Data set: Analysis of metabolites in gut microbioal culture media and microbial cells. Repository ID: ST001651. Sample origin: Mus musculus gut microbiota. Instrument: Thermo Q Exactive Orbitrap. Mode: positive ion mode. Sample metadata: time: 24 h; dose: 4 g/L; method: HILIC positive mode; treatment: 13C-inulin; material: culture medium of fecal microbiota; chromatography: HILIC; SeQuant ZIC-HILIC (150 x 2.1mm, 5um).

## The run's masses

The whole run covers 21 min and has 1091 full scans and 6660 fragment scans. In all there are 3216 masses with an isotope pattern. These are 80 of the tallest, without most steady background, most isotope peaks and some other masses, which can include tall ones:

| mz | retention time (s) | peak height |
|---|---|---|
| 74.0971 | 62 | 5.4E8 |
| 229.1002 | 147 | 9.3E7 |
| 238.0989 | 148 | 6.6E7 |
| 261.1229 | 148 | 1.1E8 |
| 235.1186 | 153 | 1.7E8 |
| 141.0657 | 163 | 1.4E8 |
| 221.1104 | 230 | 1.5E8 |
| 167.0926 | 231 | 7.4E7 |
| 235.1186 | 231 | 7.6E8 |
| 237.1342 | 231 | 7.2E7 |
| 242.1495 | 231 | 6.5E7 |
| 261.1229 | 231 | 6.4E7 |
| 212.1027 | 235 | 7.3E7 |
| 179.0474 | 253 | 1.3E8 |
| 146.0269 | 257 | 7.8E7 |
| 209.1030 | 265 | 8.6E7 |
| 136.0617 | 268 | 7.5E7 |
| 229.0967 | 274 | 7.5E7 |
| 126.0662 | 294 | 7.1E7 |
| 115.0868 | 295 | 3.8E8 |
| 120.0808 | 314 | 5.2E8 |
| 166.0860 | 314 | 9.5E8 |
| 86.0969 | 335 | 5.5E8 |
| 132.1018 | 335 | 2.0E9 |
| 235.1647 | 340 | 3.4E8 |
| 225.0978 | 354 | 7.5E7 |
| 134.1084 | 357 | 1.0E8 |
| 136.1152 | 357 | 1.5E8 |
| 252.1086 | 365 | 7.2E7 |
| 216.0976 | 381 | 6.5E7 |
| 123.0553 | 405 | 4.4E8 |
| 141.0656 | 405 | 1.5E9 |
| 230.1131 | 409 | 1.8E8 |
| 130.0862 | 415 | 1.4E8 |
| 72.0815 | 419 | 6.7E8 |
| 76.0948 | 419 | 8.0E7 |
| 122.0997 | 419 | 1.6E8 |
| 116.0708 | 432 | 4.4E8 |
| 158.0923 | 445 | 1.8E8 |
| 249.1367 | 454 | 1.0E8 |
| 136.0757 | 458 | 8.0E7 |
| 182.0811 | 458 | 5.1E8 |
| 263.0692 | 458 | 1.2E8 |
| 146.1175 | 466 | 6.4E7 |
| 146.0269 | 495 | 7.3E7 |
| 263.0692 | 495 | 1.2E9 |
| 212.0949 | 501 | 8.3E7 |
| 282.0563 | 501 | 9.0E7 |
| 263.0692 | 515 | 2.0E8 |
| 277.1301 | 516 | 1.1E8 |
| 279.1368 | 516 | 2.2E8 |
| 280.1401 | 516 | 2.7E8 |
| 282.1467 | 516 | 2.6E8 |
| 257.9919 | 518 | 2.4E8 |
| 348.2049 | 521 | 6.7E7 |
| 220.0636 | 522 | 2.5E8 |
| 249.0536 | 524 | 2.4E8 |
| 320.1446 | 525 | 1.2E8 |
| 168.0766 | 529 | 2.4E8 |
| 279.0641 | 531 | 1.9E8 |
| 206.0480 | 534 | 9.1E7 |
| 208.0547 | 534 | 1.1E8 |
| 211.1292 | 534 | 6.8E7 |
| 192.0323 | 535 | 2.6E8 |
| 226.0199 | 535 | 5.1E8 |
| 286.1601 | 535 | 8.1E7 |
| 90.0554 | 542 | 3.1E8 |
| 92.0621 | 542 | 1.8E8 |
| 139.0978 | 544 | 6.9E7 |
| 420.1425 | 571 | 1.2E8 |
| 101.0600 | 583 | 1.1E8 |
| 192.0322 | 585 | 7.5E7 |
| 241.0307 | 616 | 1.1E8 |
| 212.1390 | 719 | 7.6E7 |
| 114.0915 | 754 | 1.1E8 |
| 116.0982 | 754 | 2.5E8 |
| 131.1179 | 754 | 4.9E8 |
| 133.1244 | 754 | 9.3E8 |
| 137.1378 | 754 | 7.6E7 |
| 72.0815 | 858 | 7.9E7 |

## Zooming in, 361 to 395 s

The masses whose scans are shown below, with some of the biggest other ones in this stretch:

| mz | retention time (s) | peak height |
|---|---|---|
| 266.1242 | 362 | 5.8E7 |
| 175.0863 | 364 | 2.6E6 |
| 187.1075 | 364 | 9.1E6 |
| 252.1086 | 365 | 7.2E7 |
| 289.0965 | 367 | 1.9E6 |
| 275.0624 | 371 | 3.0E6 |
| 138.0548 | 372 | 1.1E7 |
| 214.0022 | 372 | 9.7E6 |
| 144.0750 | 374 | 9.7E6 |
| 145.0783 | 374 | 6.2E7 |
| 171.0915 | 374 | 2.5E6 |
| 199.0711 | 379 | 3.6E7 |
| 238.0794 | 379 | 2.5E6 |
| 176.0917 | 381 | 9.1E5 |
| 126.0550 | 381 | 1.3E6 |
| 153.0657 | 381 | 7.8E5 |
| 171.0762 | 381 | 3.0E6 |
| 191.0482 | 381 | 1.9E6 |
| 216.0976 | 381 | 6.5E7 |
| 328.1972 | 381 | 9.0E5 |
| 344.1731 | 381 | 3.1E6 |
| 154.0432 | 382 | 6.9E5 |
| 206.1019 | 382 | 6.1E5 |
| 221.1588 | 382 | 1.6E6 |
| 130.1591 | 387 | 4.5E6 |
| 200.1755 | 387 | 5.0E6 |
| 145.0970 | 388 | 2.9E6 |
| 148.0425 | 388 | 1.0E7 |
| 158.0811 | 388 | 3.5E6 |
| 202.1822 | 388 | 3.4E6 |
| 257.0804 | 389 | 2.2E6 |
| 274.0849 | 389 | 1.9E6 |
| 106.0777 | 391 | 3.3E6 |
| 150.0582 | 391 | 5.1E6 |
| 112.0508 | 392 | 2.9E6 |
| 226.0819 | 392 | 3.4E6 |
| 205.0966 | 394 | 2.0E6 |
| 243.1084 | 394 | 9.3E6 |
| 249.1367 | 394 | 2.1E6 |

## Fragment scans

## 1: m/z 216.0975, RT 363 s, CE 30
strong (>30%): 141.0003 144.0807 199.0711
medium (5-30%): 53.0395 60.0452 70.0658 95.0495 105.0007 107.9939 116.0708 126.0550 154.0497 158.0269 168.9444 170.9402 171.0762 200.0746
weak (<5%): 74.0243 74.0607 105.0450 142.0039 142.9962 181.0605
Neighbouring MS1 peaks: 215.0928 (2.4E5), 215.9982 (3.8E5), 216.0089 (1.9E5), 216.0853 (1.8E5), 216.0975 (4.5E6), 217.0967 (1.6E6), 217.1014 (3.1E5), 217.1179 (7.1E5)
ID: Ion formula probably C8H14N3O4+. This scan alone may not settle the call. Some main peaks are unassigned, so the spectrum may be mixed.

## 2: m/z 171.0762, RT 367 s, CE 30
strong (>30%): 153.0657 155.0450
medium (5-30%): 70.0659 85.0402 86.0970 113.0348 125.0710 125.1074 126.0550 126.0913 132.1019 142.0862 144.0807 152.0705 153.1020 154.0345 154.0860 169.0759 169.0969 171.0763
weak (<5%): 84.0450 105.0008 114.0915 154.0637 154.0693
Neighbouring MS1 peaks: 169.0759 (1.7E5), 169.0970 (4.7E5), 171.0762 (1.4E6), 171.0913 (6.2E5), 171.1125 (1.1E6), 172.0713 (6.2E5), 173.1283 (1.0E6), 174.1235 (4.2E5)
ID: Elutes with scan 1, which has this ion among its fragments, so it may be a piece formed before the scan. Without that clue: Ion formula probably C7H11N2O3+. Confidence 0.78. The spectrum may be mixed.
Annotated peaks:
  70.0659 C4H8N+
  84.0450 C4H6NO+
  85.0402 C3H5N2O+
  113.0348 C4H5N2O2+
  125.0710 C6H9N2O+
  126.0550 C6H8NO2+
  153.0657 C7H9N2O2+
  155.0450 C6H7N2O3+
  171.0763 precursor

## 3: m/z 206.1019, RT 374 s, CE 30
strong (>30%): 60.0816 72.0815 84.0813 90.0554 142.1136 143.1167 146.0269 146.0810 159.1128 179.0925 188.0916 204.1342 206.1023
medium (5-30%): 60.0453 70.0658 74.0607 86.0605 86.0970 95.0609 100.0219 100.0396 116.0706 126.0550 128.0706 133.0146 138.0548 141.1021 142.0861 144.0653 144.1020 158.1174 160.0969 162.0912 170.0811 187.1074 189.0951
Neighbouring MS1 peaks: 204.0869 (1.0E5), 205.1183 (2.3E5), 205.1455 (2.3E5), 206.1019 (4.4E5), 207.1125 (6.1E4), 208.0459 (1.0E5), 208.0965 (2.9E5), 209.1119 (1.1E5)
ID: Composition C8H16NO5+; not identified further. Confidence 0.97.
Annotated peaks:
  60.0453 C2H6NO+
  60.0816 C3H10N+
  70.0658 C4H8N+
  72.0815 C4H10N+
  74.0607 C3H8NO+
  84.0813 C5H10N+
  86.0605 C4H8NO+
  86.0970 C5H12N+
  90.0554 C3H8NO2+
  100.0396 C4H6NO2+
  116.0706 C5H10NO2+
  126.0550 C6H8NO2+
  128.0706 C6H10NO2+
  138.0548 C7H8NO2+
  142.0861 C7H12NO2+
  144.0653 C6H10NO3+
  144.1020 C7H14NO2+
  146.0810 C6H12NO3+
  160.0969 C7H14NO3+
  170.0811 C8H12NO3+
  179.0925 C7H15O5+
  188.0916 C8H14NO4+
  206.1023 precursor

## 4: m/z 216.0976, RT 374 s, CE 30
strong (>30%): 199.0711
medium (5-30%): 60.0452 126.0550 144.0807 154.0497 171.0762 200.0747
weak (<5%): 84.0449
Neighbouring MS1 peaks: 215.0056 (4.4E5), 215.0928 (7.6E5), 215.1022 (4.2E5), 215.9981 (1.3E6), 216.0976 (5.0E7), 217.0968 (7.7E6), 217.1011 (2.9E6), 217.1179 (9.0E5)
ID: Composition C8H14N3O4+; not identified further. Confidence 1.00. Likely class: Carboxylic acids and derivatives.
Annotated peaks:
  60.0452 C2H6NO+
  84.0449 C4H6NO+
  126.0550 C6H8NO2+
  154.0497 C7H8NO3+
  171.0762 C7H11N2O3+
  199.0711 C8H11N2O4+

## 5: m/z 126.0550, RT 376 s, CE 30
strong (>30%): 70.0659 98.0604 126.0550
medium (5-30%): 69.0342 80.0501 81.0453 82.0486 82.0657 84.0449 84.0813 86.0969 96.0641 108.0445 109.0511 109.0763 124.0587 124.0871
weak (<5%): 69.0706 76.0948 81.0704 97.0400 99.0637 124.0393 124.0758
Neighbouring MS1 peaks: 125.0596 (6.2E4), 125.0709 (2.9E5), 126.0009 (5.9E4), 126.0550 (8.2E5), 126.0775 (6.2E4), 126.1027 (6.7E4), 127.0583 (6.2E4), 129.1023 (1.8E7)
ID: This mass peaks at the same time as that of scan 1, which has this ion among its fragments, so it may be a piece broken off in the ion source. Going by this scan only: Composition C6H8NO2+; not identified further. Confidence 0.98.
Annotated peaks:
  69.0342 C4H5O+
  70.0659 C4H8N+
  80.0501 C5H6N+
  82.0657 C5H8N+
  84.0449 C4H6NO+
  98.0604 C5H8NO+
  108.0445 C6H6NO+
  126.0550 precursor

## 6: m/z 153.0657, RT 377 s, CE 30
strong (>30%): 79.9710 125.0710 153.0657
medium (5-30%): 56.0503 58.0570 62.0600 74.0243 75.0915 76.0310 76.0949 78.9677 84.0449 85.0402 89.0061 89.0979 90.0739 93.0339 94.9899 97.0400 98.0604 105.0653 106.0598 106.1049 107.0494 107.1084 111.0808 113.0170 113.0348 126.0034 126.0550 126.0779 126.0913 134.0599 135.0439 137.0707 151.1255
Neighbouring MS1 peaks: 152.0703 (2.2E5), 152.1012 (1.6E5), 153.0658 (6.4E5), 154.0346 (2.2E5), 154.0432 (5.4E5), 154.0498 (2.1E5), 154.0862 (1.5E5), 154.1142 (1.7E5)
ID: Composition C7H9N2O2+; not identified further.

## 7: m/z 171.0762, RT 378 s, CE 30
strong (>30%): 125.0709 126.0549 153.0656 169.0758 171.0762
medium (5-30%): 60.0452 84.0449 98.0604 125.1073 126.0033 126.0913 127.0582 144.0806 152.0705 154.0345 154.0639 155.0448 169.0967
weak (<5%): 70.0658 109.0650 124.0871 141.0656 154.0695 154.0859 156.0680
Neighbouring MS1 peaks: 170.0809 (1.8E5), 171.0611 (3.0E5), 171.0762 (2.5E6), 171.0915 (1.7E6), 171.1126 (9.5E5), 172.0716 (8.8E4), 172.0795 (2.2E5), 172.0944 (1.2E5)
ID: This mass peaks at the same time as that of scan 1, which has this ion among its fragments, so it may be a piece formed before the scan. From this scan alone: Ion formula probably C7H11N2O3+. Confidence 0.78. The spectrum may be mixed.
Annotated peaks:
  60.0452 C2H6NO+
  70.0658 C4H8N+
  84.0449 C4H6NO+
  98.0604 C5H8NO+
  125.0709 C6H9N2O+
  126.0549 C6H8NO2+
  141.0656 C6H9N2O2+
  153.0656 C7H9N2O2+
  155.0448 C6H7N2O3+
  171.0762 precursor

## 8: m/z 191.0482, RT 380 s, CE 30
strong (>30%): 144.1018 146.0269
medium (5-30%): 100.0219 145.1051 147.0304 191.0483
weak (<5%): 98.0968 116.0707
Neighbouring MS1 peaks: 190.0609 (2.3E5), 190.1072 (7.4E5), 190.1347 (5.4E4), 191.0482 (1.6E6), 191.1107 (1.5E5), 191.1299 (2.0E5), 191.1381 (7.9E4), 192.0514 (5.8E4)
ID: Likely formula C6H10N2O3S ([M+H]+, ion C6H11N2O3S+). Confidence 0.90.
Annotated peaks:
  100.0219 C4H6NS+
  116.0707 C5H10NO2+
  146.0269 C5H8NO2S+
  191.0483 precursor

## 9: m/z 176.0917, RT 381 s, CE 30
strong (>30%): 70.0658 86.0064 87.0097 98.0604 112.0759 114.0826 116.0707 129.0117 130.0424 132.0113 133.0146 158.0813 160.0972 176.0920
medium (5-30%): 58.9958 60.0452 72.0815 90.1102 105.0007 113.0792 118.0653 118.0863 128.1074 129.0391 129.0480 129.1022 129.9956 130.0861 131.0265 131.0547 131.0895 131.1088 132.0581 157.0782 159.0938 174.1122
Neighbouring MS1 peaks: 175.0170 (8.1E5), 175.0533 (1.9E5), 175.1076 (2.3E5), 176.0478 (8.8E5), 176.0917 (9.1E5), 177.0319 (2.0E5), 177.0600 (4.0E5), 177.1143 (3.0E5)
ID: Likely formula C7H13NO4 ([M+H]+, ion C7H14NO4+). The spectrum may be mixed.

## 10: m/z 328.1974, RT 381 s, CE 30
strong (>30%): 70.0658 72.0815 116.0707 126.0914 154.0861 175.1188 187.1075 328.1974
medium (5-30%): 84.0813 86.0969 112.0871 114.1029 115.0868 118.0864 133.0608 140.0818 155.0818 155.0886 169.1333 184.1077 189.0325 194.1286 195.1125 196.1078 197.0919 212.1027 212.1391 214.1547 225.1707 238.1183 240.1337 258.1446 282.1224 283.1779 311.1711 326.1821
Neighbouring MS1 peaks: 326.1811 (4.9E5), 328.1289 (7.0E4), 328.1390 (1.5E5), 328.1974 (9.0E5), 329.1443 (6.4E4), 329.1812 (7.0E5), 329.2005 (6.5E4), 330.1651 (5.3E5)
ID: Ion formula probably C14H26N5O4+. Confidence 0.80.
Annotated peaks:
  70.0658 C4H8N+
  72.0815 C4H10N+
  84.0813 C5H10N+
  86.0969 C5H12N+
  112.0871 C5H10N3+
  114.1029 C5H12N3+
  115.0868 C5H11N2O+
  116.0707 C5H10NO2+
  118.0864 C5H12NO2+
  126.0914 C7H12NO+
  133.0608 C4H9N2O3+
  140.0818 C6H10N3O+
  154.0861 C8H12NO2+
  155.0818 C7H11N2O2+
  169.1333 C9H17N2O+
  175.1188 C6H15N4O2+
  184.1077 C8H14N3O2+
  187.1075 C8H15N2O3+
  194.1286 C10H16N3O+
  195.1125 C10H15N2O2+
  196.1078 C9H14N3O2+
  197.0919 C9H13N2O3+
  212.1027 C9H14N3O3+
  212.1391 C10H18N3O2+
  214.1547 C10H20N3O2+
  225.1707 C11H21N4O+
  238.1183 C11H16N3O3+
  240.1337 C11H18N3O3+
  258.1446 C11H20N3O4+
  283.1779 C13H23N4O3+
  311.1711 C14H23N4O4+
  328.1974 precursor

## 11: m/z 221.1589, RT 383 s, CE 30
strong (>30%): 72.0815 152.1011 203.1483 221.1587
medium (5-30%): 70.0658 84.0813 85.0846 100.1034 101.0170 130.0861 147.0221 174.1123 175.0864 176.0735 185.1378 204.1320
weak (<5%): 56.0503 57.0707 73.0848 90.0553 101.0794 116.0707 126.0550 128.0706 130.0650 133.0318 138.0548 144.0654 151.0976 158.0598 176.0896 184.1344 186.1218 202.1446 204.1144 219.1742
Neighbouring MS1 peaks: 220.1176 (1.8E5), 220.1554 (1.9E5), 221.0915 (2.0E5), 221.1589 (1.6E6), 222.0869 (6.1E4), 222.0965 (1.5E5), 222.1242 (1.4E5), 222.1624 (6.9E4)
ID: Losses from the precursor: NH3 to 204.1320, H2O to 203.1483, 2 H2O to 185.1378. Fragments with one fitting formula: 130.0861 C6H12NO2+.

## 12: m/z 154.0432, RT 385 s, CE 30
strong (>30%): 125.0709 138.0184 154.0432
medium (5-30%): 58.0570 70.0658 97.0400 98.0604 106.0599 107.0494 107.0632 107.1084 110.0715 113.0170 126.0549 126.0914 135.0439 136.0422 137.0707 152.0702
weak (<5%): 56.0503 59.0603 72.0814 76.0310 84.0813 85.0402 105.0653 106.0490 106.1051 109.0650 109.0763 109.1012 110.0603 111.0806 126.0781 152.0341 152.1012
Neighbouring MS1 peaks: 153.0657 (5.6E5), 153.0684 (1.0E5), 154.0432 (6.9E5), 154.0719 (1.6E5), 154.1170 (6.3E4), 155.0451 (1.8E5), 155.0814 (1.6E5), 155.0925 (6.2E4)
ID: Fragments with one fitting formula: 109.0650 C7H9O+, 107.0494 C7H7O+.

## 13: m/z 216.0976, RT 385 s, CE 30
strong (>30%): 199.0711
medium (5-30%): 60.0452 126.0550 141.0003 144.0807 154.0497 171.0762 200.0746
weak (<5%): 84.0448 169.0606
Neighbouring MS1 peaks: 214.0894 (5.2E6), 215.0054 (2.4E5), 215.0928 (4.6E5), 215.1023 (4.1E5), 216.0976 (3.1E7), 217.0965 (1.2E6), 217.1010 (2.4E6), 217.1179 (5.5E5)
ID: Composition C8H14N3O4+; not identified further. Confidence 1.00. Likely class: Carboxylic acids and derivatives.
Annotated peaks:
  60.0452 C2H6NO+
  84.0448 C4H6NO+
  126.0550 C6H8NO2+
  154.0497 C7H8NO3+
  169.0606 C7H9N2O3+
  171.0762 C7H11N2O3+
  199.0711 C8H11N2O4+

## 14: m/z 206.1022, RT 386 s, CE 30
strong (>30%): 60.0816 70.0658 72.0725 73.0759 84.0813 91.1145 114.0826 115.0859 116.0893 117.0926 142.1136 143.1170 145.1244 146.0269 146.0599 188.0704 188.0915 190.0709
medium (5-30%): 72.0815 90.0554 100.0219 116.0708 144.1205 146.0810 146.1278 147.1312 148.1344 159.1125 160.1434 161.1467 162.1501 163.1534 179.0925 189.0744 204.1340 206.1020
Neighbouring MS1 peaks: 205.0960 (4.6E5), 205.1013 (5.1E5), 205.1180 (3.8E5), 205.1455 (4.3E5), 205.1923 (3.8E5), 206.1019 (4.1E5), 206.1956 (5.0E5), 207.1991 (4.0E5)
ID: Ion formula probably C8H16NO5+. Some main peaks are unassigned, so the spectrum may be mixed. The spectrum may be mixed.

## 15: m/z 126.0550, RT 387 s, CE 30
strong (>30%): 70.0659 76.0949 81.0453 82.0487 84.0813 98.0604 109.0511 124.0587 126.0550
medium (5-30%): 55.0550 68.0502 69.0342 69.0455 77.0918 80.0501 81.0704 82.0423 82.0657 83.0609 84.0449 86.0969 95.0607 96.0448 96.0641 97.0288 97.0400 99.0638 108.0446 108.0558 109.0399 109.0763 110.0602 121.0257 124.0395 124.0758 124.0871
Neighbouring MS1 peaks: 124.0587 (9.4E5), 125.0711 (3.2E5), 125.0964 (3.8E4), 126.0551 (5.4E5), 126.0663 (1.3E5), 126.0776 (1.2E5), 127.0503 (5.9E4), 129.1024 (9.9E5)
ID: This mass peaks at the same time as that of scan 1, whose fragments include this mass, so it may be a piece broken off in the ion source. Without that clue: Composition C6H8NO2+; not identified further.

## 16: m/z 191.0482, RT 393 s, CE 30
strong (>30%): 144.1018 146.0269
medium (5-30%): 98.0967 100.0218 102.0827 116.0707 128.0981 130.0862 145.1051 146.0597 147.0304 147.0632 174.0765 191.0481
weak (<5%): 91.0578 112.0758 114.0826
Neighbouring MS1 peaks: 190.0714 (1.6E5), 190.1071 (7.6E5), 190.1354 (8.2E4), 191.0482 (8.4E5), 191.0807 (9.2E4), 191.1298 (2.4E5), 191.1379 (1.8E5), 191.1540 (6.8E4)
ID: Likely formula C6H10N2O3S ([M+H]+, ion C6H11N2O3S+). Confidence 0.89. Likely class: Carboxylic acids and derivatives.
Annotated peaks:
  91.0578 C4H11S+
  100.0218 C4H6NS+
  112.0758 C6H10NO+
  116.0707 C5H10NO2+
  146.0269 C5H8NO2S+
  191.0481 precursor

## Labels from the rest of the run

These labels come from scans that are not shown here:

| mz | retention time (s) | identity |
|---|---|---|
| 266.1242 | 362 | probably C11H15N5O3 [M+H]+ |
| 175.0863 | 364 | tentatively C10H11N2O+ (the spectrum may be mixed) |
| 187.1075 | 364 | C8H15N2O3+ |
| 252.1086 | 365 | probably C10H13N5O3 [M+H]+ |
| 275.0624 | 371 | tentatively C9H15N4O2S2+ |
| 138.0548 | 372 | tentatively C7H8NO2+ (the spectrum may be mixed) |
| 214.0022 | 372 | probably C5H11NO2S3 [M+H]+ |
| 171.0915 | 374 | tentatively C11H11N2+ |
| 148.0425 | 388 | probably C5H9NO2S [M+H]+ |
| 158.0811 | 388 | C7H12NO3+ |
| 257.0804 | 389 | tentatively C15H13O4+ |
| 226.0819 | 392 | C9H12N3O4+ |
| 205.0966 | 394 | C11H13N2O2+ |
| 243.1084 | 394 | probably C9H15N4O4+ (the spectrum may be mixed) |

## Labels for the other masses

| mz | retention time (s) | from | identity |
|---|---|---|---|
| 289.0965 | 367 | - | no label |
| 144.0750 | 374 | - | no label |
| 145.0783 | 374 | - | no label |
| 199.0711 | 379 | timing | probably [M+H-NH3]+ of the molecule that gives 216.0976 (tentatively C8H13N3O4) |
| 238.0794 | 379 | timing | probably [M+Na]+ of the molecule that gives 216.0976 (tentatively C8H13N3O4) |
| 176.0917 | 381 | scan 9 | probably C7H13NO4 [M+H]+ (the spectrum may be mixed) |
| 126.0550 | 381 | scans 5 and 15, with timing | C6H8NO2+, probably an in-source fragment of the molecule that gives 216.0976 (tentatively C8H13N3O4) |
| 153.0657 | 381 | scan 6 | probably C7H9N2O2+ |
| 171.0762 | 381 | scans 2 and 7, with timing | C7H11N2O3+, probably an in-source fragment of the molecule that gives 216.0976 (tentatively C8H13N3O4) |
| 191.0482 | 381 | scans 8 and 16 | probably C6H10N2O3S [M+H]+ |
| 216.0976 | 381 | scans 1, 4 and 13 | tentatively C8H14N3O4+ (the spectrum may be mixed), which with 238.0794, 199.0711, 126.0550 and 171.0762 fits [M+H]+ of C8H13N3O4 |
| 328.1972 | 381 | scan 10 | tentatively C14H26N5O4+ |
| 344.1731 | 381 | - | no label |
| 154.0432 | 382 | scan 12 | no label |
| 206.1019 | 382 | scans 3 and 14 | C8H16NO5+ |
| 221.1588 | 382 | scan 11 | no label |
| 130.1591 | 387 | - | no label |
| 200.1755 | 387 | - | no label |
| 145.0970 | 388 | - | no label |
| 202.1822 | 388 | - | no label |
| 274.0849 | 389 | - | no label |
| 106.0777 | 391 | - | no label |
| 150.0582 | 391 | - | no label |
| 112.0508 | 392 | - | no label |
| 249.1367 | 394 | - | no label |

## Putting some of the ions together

- At 381 s, 5 masses probably come from one molecule, C8H13N3O4: 216.0976 [M+H]+, 238.0794 [M+Na]+, 199.0711 [M+H-NH3]+, 126.0550 fragment and 171.0762 fragment.